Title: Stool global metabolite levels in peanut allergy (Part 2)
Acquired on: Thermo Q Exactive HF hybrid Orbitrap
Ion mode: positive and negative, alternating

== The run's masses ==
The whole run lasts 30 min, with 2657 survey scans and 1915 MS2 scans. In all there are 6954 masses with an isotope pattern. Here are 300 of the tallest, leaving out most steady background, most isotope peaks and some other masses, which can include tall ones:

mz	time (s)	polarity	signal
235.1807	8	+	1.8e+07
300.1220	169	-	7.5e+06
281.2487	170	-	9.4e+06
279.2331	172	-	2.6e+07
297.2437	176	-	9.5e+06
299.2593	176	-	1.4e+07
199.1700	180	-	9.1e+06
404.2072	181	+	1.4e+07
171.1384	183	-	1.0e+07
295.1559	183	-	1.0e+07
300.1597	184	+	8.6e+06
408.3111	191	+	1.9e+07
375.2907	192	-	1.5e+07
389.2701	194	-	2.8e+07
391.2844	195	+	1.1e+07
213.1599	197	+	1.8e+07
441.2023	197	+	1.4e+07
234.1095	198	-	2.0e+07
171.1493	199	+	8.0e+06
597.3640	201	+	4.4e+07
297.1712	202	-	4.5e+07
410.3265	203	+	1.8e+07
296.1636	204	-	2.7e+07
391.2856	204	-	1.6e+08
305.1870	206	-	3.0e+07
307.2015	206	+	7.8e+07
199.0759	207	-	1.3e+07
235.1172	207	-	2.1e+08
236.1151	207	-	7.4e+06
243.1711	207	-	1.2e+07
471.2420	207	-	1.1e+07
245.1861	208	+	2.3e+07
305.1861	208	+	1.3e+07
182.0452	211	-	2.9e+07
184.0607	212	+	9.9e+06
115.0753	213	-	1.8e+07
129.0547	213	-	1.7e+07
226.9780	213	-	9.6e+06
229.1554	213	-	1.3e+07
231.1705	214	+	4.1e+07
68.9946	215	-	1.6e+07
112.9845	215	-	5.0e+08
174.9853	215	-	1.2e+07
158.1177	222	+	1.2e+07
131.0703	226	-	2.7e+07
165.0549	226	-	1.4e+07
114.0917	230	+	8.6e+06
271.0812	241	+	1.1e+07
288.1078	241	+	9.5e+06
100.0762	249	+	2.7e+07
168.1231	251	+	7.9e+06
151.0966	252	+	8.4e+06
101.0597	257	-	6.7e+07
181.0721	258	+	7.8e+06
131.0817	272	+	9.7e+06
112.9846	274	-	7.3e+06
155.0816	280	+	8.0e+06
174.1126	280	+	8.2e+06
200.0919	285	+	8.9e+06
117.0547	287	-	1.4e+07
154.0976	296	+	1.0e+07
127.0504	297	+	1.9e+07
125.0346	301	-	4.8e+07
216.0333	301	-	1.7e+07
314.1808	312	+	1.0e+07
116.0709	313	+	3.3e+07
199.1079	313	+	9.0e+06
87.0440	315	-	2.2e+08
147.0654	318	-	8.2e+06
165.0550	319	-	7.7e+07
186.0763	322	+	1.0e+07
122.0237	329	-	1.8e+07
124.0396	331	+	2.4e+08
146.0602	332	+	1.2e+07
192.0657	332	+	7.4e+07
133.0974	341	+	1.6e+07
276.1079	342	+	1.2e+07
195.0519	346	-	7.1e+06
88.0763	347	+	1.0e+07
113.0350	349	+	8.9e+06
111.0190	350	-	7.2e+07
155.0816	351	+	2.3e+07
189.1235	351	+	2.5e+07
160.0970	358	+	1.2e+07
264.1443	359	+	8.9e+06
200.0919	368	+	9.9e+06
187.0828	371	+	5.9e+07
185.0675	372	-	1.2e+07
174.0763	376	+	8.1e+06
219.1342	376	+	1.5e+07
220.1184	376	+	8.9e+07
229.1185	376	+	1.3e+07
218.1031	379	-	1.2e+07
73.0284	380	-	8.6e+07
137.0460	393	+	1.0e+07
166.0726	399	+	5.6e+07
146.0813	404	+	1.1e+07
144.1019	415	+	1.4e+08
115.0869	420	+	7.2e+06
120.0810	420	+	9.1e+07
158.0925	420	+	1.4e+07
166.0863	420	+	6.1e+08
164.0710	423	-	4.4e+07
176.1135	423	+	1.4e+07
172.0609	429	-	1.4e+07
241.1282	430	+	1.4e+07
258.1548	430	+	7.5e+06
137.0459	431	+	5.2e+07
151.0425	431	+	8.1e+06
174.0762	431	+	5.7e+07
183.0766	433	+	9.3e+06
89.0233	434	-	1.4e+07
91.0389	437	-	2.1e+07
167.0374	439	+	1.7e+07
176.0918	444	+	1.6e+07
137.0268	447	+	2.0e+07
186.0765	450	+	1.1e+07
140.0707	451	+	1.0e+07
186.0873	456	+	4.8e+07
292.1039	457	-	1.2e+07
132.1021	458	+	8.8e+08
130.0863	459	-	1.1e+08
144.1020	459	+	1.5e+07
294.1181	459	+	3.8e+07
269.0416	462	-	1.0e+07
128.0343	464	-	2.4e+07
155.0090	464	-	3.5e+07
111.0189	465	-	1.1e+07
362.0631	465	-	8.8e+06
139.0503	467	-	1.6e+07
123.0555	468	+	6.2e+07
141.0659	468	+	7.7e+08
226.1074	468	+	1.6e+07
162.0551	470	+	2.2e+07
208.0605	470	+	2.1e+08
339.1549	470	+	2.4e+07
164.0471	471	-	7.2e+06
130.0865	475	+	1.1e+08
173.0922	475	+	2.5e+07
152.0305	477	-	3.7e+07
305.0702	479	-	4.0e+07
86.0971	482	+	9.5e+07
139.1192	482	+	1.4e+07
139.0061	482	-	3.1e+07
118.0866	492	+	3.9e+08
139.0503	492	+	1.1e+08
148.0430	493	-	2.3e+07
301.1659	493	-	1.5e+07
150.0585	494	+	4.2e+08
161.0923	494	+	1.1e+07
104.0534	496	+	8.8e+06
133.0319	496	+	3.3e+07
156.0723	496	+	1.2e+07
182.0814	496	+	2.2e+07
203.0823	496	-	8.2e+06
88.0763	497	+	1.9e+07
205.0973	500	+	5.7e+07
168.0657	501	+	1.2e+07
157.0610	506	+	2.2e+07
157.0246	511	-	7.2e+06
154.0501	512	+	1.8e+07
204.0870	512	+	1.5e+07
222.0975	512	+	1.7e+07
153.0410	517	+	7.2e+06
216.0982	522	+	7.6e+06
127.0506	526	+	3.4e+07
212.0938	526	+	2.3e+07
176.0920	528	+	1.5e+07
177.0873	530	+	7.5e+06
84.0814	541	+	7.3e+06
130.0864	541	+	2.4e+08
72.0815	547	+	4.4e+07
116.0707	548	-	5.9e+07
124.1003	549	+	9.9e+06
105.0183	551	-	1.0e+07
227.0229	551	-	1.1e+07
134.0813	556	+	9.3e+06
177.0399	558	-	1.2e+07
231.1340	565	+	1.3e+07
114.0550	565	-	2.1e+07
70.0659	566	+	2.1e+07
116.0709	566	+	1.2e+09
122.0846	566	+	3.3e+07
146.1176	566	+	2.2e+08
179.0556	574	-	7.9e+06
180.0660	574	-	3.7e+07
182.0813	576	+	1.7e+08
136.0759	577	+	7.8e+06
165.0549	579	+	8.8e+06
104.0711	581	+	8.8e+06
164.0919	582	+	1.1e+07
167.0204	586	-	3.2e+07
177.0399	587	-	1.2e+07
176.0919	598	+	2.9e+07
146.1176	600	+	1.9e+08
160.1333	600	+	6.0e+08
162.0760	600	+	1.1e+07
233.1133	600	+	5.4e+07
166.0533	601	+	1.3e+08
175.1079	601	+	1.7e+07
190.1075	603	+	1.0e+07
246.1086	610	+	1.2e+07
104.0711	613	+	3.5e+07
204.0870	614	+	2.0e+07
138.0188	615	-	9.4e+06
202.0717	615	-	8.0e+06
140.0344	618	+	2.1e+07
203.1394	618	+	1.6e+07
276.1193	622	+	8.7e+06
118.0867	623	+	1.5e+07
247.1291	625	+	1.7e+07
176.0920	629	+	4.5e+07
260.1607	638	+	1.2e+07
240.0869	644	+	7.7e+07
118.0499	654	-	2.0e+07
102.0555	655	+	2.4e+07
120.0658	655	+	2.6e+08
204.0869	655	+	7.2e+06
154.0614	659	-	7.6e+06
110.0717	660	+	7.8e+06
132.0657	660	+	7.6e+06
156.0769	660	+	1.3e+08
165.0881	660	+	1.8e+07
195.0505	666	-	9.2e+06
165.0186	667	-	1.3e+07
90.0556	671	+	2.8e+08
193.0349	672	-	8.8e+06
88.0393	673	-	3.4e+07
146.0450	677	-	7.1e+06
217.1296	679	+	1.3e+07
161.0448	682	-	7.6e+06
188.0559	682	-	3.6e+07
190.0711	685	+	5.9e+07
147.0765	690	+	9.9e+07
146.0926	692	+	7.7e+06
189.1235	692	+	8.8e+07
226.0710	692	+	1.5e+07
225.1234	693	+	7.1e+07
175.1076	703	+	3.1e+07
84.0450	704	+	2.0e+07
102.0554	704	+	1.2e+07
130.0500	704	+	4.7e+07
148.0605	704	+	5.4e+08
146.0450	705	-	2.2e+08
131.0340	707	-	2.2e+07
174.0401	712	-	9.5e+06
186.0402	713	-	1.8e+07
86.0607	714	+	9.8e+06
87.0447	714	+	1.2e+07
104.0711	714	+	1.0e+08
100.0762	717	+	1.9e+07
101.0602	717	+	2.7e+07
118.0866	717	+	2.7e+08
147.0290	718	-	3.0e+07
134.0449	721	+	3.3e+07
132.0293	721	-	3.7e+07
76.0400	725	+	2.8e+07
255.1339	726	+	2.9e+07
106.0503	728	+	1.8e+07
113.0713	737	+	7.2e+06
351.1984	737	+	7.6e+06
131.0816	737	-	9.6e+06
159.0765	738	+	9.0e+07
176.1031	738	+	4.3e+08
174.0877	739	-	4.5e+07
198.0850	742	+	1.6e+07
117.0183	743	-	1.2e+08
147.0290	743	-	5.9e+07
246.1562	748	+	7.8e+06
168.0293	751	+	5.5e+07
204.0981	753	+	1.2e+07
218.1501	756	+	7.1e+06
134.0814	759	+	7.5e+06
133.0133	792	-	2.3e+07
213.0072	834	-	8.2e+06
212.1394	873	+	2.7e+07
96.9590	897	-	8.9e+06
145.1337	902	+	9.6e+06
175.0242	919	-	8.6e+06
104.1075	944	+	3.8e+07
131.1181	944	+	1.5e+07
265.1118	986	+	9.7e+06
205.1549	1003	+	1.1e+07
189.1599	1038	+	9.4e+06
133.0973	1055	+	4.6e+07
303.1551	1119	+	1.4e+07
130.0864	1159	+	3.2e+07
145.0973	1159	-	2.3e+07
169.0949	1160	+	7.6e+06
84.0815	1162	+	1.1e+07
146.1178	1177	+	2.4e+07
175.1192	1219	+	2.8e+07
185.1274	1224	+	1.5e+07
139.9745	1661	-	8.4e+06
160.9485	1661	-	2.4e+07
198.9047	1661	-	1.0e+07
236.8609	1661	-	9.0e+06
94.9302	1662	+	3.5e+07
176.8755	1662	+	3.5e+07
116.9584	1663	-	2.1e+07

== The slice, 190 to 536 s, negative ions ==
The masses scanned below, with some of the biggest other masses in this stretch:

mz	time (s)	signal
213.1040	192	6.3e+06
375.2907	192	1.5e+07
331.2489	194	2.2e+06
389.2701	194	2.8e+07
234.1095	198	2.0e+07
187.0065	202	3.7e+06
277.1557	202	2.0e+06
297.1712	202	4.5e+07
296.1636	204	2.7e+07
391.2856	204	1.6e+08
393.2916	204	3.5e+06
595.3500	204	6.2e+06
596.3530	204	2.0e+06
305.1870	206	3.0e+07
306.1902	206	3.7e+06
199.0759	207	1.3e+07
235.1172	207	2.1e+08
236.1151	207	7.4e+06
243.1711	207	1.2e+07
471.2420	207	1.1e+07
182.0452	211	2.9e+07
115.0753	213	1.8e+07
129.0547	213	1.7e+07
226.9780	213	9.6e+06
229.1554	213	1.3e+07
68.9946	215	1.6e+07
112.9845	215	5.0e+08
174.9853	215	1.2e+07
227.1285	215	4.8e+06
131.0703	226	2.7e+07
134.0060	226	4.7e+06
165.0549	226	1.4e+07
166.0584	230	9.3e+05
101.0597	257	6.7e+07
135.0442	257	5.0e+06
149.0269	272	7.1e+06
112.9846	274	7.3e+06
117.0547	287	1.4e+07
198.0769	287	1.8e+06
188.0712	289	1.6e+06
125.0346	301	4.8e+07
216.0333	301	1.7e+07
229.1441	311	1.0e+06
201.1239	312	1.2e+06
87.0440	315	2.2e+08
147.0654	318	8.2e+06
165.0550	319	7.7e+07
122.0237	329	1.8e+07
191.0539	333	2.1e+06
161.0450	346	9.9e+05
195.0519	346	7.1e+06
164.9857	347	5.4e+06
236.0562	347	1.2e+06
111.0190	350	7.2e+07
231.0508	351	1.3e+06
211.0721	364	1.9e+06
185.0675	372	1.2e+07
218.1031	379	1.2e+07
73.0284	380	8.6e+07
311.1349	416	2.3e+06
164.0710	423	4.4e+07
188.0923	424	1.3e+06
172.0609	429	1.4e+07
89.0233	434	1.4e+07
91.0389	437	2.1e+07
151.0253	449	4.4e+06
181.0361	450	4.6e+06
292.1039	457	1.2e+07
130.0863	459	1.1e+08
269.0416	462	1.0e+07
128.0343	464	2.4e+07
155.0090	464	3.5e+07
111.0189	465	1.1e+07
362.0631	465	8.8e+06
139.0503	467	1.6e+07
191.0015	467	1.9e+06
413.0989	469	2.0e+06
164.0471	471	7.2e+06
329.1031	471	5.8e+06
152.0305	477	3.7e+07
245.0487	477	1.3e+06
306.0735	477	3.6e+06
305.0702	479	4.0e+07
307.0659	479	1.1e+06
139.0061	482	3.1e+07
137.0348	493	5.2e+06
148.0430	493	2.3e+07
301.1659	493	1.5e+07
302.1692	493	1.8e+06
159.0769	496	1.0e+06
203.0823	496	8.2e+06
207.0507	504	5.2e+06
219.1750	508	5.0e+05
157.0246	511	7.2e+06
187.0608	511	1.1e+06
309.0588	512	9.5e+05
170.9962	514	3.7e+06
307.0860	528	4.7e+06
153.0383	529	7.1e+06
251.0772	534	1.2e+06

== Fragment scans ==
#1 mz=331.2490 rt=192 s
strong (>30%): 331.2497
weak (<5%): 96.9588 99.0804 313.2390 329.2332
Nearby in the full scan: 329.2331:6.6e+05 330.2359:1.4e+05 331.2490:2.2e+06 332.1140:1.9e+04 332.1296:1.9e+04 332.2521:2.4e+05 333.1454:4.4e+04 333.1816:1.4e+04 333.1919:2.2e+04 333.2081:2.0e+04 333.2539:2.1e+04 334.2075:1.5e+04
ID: C18H35O5-; most likely C18H36O5 as [M-H]-. No structure assigned.

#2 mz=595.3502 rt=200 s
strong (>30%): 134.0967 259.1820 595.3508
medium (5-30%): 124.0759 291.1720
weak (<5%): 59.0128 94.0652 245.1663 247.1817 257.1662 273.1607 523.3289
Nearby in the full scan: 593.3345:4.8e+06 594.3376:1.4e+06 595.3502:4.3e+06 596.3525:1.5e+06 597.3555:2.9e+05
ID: [M-H]- of C33H48N4O6, probably Stercobilinogen, CCC1C(=O)NC(Cc2[nH]c(Cc3[nH]c(CC4NC(=O)C(C)C4CC)c(C)c3CCC(=O)O)c(CCC(=O)O)c2C)C1C. (p = 0.73). Class: Tetrapyrroles and derivatives.
Possible structures for C33H48N4O6 [M-H]- (probability):
- Stercobilinogen, CCC1C(=O)NC(Cc2[nH]c(Cc3[nH]c(CC4NC(=O)C(C)C4CC)c(C)c3CCC(=O)O)c(CCC(=O)O)c2C)C1C 73%
- none of these 27%

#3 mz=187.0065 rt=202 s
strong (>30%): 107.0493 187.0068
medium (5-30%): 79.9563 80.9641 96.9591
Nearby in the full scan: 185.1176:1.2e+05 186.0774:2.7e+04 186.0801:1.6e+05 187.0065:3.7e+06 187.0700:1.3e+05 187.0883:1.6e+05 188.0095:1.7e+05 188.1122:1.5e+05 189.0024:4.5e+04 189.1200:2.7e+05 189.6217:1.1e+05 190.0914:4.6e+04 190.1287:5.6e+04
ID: Ion formula probably C7H7O4S-. This spectrum alone may not be enough to confirm it.

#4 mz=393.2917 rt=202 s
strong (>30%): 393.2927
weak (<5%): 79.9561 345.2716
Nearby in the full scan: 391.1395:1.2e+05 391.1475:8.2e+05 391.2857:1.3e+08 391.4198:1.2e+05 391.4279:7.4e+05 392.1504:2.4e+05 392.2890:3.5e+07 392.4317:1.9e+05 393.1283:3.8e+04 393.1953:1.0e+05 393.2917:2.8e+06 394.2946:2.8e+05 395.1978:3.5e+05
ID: Ion formula probably C24H39O4-. The selected precursor is its M+2 isotope peak.

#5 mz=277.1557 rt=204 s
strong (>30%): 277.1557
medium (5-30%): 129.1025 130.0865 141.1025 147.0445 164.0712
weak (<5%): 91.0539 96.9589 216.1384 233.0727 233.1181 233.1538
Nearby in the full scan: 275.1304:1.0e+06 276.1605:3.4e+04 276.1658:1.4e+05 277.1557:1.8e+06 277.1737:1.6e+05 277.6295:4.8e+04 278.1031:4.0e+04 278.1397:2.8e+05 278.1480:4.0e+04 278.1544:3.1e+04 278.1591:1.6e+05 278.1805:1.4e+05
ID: Fragment formulas: 233.1181 C14H17O3-, 164.0712 C9H10NO2-, 147.0445 C9H7O2-. C15H21N2O3-; most likely C15H22N2O3 as [M-H]-. No structure assigned.

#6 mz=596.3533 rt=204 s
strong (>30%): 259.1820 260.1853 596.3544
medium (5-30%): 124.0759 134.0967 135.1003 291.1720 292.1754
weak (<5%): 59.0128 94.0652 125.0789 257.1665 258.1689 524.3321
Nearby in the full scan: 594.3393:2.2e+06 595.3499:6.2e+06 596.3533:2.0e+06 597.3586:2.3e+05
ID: Tentatively Stercobilinogen, CCC1C(=O)NC(Cc2[nH]c(Cc3[nH]c(CC4NC(=O)C(C)C4CC)c(C)c3CCC(=O)O)c(CCC(=O)O)c2C)C1C (C33H48N4O6, [M-H]-). The selected precursor is its M+1 isotope peak. (p = 0.68)

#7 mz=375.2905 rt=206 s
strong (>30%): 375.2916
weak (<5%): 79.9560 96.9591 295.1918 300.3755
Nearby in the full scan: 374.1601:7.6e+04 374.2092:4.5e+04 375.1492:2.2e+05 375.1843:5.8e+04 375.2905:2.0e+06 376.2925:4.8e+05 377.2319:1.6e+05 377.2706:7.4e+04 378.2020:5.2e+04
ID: Ion formula probably C24H39O3-.

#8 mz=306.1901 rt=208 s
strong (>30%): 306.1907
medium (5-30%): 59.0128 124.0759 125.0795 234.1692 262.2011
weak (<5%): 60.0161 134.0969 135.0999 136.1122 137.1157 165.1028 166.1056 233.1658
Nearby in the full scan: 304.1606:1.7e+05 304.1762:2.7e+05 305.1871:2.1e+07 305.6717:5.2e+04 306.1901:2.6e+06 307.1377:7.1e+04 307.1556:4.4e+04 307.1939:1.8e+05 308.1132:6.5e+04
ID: Ion formula probably C17H25N2O3-. The selected precursor is its M+1 isotope peak.

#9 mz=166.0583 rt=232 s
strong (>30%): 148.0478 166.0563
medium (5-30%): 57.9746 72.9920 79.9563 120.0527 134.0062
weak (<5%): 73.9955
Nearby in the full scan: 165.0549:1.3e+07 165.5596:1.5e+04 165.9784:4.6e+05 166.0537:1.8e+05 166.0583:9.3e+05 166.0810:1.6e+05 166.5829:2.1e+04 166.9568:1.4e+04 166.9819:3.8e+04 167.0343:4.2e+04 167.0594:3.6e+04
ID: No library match. No confident formula. Neutral losses: H2O to 148.0478, CH2O2 to 120.0527.

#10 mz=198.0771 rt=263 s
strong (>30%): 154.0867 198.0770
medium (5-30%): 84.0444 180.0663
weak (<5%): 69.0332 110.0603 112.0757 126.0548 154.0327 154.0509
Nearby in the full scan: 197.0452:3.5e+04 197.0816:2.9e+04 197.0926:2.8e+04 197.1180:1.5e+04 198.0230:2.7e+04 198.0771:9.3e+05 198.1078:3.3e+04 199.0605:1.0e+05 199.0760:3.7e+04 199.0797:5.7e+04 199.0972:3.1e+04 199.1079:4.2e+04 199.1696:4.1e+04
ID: Peaks explained: 180.0663 C9H10NO3-, 154.0867 C8H12NO2-. Ion formula probably C9H12NO4-. (p = 0.76)

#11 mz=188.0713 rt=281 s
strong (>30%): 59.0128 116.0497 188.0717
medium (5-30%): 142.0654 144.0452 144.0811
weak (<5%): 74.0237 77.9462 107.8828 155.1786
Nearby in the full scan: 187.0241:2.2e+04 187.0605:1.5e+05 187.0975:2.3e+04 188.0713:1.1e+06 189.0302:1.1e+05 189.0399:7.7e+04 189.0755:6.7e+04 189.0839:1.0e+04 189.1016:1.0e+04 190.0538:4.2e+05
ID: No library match. No confident formula. Neutral losses: CO2 to 144.0811, CH2O2 to 142.0654.

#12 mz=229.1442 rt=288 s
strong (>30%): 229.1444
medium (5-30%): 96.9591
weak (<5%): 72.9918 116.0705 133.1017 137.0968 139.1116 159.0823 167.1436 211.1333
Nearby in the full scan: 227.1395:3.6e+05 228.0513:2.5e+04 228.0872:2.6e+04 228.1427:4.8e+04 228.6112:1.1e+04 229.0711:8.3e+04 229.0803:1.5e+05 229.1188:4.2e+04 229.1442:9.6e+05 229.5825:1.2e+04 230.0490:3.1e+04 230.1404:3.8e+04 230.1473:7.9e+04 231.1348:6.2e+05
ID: Peaks explained: 211.1333 C12H19O3-, 167.1436 C11H19O-, 159.0823 C11H11O-, 137.0968 C9H13O-, 133.1017 C10H13-. C12H21O4-; most likely C12H22O4 as [M-H]-. No structure assigned.

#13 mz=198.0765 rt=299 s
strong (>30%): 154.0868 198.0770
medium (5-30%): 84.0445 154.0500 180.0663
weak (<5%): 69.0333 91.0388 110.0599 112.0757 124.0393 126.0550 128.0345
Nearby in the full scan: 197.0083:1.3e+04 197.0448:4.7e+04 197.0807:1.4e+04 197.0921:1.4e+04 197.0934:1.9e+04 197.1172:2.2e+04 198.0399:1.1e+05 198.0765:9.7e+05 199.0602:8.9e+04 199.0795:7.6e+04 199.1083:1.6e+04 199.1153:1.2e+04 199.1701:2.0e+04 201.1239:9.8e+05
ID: Fragment formulas: 180.0663 C9H10NO3-, 154.0868 C8H12NO2-. Ion formula probably C9H12NO4-. (p = 0.76)

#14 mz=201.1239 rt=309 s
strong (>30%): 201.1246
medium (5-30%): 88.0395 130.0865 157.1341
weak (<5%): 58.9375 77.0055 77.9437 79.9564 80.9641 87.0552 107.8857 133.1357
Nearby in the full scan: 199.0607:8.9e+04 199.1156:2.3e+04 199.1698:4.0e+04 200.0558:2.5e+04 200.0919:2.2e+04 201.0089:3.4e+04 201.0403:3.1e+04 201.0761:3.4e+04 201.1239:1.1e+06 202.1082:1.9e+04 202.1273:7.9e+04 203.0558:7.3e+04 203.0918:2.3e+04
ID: Composition C9H17N2O3-; not identified further. A better scan would help confirm this.

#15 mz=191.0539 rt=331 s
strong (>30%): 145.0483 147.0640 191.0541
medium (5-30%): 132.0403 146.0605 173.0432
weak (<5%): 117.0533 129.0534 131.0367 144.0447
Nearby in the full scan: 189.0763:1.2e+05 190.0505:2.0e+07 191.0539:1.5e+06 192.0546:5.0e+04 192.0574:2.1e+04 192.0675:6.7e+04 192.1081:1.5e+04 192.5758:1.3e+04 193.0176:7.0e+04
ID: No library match. No confident formula. Neutral losses: CO2 to 147.0640, CH2O2 to 145.0483.

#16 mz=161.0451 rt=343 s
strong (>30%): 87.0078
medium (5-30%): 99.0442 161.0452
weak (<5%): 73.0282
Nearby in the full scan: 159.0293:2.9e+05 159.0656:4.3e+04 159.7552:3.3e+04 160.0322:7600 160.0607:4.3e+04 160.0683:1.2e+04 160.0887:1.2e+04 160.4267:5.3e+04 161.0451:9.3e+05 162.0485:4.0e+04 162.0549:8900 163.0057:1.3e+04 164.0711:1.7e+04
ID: Ion formula probably C6H9O5-. May be an in-source fragment.

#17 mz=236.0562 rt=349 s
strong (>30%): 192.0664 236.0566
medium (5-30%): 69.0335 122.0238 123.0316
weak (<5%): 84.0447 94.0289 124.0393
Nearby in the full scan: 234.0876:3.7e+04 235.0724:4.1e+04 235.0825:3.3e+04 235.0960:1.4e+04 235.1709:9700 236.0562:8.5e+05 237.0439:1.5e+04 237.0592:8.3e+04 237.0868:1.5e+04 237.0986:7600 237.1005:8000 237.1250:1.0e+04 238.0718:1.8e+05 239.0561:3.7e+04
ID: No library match. Ranked ion formulas (unconfirmed): C11H10NO5-, score 0.85. Neutral losses: CO2 to 192.0664.

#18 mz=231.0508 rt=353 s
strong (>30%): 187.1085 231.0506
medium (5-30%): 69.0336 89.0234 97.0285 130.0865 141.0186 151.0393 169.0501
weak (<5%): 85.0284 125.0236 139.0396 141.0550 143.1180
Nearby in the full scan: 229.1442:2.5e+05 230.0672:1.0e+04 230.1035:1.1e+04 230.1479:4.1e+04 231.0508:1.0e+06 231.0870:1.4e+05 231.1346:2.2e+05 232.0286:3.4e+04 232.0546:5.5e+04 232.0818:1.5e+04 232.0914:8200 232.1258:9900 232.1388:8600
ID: Assigned ions: 169.0501 C8H9O4-, 141.0186 C6H5O4-, 139.0396 C7H7O3-, 125.0236 C6H5O3-. Ion formula probably C9H11O7-.

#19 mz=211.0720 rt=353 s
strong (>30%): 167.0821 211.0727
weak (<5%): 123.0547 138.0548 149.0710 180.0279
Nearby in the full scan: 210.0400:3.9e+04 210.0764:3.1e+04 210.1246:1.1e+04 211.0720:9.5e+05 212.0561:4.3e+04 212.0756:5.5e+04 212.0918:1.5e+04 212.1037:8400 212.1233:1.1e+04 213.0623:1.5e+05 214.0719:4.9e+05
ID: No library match. Ranked ion formulas (unconfirmed): C9H11N2O4-, score 0.90. If right, neutral C9H12N2O4, [M-H]-. Neutral losses: CO2 to 167.0821.

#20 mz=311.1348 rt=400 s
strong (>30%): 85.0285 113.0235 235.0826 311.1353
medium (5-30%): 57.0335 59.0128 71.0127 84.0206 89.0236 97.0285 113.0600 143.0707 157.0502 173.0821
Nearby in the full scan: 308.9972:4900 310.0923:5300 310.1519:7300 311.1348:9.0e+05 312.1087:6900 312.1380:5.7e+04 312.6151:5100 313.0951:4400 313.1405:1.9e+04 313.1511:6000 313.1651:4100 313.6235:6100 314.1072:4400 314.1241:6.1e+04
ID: Peaks explained: 235.0826 C9H15O7-, 157.0502 C7H9O4-, 143.0707 C7H11O3-. Ion formula probably C12H23O9-.

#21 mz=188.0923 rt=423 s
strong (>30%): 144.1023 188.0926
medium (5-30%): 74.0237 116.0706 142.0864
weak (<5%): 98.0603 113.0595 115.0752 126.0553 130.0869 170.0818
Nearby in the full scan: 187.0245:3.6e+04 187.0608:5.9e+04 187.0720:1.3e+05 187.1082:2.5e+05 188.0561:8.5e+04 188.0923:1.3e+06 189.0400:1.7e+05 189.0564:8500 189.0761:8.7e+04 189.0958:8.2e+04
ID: Ion formula probably C8H14NO4-. This spectrum alone may not be enough to confirm it. (p = 0.63)

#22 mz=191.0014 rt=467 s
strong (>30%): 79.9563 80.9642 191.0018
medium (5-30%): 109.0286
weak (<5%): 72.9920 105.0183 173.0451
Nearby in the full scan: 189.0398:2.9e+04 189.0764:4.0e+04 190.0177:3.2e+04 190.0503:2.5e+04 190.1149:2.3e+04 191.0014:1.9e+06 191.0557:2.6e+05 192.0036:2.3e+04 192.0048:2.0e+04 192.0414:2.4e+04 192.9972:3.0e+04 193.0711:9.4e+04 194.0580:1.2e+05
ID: Reads as inorganic or metal-containing ion. (p = 0.80)

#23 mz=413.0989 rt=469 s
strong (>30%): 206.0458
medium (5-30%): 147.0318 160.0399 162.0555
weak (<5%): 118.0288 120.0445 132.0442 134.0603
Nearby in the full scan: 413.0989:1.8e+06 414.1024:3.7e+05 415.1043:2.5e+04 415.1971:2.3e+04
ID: Assigned product ions: 206.0458 C10H8NO4-, 162.0555 C9H8NO2-, 160.0399 C9H6NO2-. Ion formula probably C20H17N2O8-. (p = 0.75)

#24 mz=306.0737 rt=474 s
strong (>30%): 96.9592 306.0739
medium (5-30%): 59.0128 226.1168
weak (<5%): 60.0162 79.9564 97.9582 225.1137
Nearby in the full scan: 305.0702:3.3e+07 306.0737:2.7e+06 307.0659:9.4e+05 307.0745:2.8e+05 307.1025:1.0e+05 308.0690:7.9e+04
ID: Composition C12H17O7S-; not identified further. The selected precursor is its M+1 isotope peak.

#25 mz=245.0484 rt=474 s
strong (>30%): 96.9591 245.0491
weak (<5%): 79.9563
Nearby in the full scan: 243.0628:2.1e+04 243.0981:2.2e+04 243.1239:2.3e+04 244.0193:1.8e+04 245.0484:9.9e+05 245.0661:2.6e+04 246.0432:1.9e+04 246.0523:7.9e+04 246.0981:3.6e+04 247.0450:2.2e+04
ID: Composition C10H13O5S-; not identified further. Another ion of the same compound would help confirm this.

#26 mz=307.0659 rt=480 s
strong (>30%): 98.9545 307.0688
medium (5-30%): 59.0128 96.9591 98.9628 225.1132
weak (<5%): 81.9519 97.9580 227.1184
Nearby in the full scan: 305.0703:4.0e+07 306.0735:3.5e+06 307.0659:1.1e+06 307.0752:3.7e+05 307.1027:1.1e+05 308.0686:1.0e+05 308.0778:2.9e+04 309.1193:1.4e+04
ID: Reads as inorganic or metal-containing ion. (p = 0.80)

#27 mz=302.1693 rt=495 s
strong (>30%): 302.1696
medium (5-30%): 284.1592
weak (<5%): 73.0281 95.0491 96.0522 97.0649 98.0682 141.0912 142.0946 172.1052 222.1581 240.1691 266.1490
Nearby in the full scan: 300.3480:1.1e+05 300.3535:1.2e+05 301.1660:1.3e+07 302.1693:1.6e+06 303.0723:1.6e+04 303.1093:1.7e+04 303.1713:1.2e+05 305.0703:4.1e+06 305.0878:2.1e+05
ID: Composition C15H25O6-; not identified further. The selected precursor is its M+1 isotope peak.

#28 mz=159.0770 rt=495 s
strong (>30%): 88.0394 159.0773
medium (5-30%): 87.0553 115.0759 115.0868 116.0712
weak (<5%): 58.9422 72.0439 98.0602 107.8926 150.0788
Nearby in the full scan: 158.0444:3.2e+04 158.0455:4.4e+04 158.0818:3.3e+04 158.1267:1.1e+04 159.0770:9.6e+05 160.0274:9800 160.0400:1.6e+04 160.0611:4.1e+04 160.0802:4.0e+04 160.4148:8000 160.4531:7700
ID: Ion formula probably C6H11N2O3-. A better scan would help confirm this.

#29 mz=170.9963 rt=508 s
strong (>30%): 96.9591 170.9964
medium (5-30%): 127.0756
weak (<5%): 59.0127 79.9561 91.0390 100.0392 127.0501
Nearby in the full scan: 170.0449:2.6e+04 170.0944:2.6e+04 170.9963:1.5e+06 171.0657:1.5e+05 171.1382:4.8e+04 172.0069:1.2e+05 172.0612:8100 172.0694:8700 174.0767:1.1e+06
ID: Composition C3H7O6S-; not identified further. A better scan would help confirm this.

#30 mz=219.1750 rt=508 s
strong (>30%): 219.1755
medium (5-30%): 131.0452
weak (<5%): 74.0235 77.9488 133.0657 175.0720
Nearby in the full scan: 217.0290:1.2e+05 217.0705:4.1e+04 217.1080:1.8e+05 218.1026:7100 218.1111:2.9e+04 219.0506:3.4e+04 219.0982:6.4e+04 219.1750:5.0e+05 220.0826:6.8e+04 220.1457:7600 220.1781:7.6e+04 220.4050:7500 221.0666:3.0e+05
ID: Ion formula probably C15H23O-. A better scan would help confirm this.

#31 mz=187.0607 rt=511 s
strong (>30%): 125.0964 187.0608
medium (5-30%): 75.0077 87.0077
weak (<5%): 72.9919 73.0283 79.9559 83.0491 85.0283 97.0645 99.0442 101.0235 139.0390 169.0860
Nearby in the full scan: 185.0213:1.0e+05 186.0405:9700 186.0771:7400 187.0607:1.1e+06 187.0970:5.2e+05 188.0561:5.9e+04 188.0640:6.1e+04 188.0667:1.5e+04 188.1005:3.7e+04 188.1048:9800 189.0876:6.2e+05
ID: Composition C8H11O5-; not identified further. May be an in-source fragment.

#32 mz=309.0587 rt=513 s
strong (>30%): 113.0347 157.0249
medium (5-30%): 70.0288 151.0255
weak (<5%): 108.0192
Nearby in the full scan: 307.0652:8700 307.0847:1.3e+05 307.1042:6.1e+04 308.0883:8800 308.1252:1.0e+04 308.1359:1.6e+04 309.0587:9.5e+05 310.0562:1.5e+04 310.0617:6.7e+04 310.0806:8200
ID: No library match. No confident formula.

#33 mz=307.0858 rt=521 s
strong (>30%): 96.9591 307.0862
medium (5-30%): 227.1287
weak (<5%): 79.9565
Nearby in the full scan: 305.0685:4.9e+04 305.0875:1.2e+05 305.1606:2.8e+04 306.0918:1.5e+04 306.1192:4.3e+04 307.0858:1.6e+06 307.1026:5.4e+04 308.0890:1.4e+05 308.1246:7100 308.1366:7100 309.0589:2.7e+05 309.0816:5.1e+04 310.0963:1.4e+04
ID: Ion formula probably C12H17O9-. The selected precursor is its M+2 isotope peak.

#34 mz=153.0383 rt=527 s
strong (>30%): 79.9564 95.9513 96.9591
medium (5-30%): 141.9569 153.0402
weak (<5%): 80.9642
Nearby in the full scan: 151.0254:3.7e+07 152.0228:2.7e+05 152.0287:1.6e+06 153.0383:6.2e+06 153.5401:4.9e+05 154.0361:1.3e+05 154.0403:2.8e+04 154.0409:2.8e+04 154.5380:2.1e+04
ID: Reads as multiply charged ion. Another ion of the same compound would help confirm this. (p = 0.90)

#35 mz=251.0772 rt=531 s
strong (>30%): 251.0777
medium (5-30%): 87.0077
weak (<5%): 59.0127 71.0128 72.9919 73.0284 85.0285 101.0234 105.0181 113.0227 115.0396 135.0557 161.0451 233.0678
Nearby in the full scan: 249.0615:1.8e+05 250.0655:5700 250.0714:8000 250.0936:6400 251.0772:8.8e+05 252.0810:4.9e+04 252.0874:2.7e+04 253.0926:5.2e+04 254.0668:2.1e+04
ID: Fragments: 233.0678 C9H13O7-, 161.0451 C6H9O5-. C9H15O8-; most likely C9H16O8 as [M-H]-. No structure assigned.

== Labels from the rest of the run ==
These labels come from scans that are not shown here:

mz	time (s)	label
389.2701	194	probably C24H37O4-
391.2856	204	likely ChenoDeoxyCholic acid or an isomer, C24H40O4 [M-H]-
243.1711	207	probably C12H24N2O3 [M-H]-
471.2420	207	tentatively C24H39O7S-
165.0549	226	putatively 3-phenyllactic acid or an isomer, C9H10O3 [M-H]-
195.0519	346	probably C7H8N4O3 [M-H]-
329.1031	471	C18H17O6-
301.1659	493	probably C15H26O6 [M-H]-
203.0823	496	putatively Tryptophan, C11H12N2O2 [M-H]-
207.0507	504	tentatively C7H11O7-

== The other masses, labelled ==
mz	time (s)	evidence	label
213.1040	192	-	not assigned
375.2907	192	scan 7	tentatively C24H39O3-
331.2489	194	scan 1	probably C18H36O5 [M-H]-
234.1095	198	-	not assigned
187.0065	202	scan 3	tentatively C7H7O4S-
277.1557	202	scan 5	probably C15H22N2O3 [M-H]-
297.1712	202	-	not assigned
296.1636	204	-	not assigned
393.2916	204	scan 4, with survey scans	probably an isotope peak of 391.2856
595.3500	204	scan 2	likely Stercobilinogen, C33H48N4O6 [M-H]-
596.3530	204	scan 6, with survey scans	probably an isotope peak of 595.3500
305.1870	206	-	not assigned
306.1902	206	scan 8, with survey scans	probably an isotope peak of 305.1870
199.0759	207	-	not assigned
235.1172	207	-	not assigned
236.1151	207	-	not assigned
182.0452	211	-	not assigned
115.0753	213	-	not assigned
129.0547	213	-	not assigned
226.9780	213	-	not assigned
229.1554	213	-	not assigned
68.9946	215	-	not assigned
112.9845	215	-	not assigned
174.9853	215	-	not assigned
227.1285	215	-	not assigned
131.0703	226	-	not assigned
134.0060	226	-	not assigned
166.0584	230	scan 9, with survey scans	probably an isotope peak of 165.0549
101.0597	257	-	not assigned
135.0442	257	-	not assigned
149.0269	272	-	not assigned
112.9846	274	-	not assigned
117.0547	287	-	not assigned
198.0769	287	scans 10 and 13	tentatively C9H12NO4-
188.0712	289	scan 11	not assigned
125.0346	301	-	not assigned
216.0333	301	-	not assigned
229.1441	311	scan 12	probably C12H22O4 [M-H]-
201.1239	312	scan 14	probably C9H17N2O3-
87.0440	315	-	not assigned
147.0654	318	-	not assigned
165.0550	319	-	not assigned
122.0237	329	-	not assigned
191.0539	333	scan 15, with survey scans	probably an isotope peak of 190.0505
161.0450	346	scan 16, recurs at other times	tentatively C6H9O5- (perhaps background, or a peak's tail)
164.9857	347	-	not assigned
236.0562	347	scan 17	not assigned
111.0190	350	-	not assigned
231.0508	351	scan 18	tentatively C9H11O7-
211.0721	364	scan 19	not assigned
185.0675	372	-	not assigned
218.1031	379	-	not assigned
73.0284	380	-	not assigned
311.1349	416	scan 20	tentatively C12H23O9-
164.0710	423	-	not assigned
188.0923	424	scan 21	tentatively C8H14NO4-
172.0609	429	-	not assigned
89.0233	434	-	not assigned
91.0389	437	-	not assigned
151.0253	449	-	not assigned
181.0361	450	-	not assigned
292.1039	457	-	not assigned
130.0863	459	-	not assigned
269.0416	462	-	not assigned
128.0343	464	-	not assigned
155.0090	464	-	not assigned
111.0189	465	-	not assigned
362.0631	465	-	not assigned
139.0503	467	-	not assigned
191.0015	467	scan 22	probably an inorganic or metal-containing ion
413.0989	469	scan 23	tentatively C20H17N2O8-
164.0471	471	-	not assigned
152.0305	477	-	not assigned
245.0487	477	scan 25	probably C10H13O5S-
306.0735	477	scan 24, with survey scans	probably an isotope peak of 305.0702
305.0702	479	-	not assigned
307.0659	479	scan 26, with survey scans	probably an isotope peak of 305.0702
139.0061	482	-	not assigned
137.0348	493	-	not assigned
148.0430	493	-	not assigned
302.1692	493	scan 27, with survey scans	probably an isotope peak of 301.1659
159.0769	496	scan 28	tentatively C6H11N2O3-
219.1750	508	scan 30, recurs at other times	tentatively C15H23O- (perhaps background, or a peak's tail)
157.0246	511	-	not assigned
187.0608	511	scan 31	probably C8H11O5-
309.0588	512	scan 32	not assigned
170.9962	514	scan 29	probably C3H7O6S-
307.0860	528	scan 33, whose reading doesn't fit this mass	not assigned
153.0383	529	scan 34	probably a multiply charged ion
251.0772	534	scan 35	probably C9H16O8 [M-H]-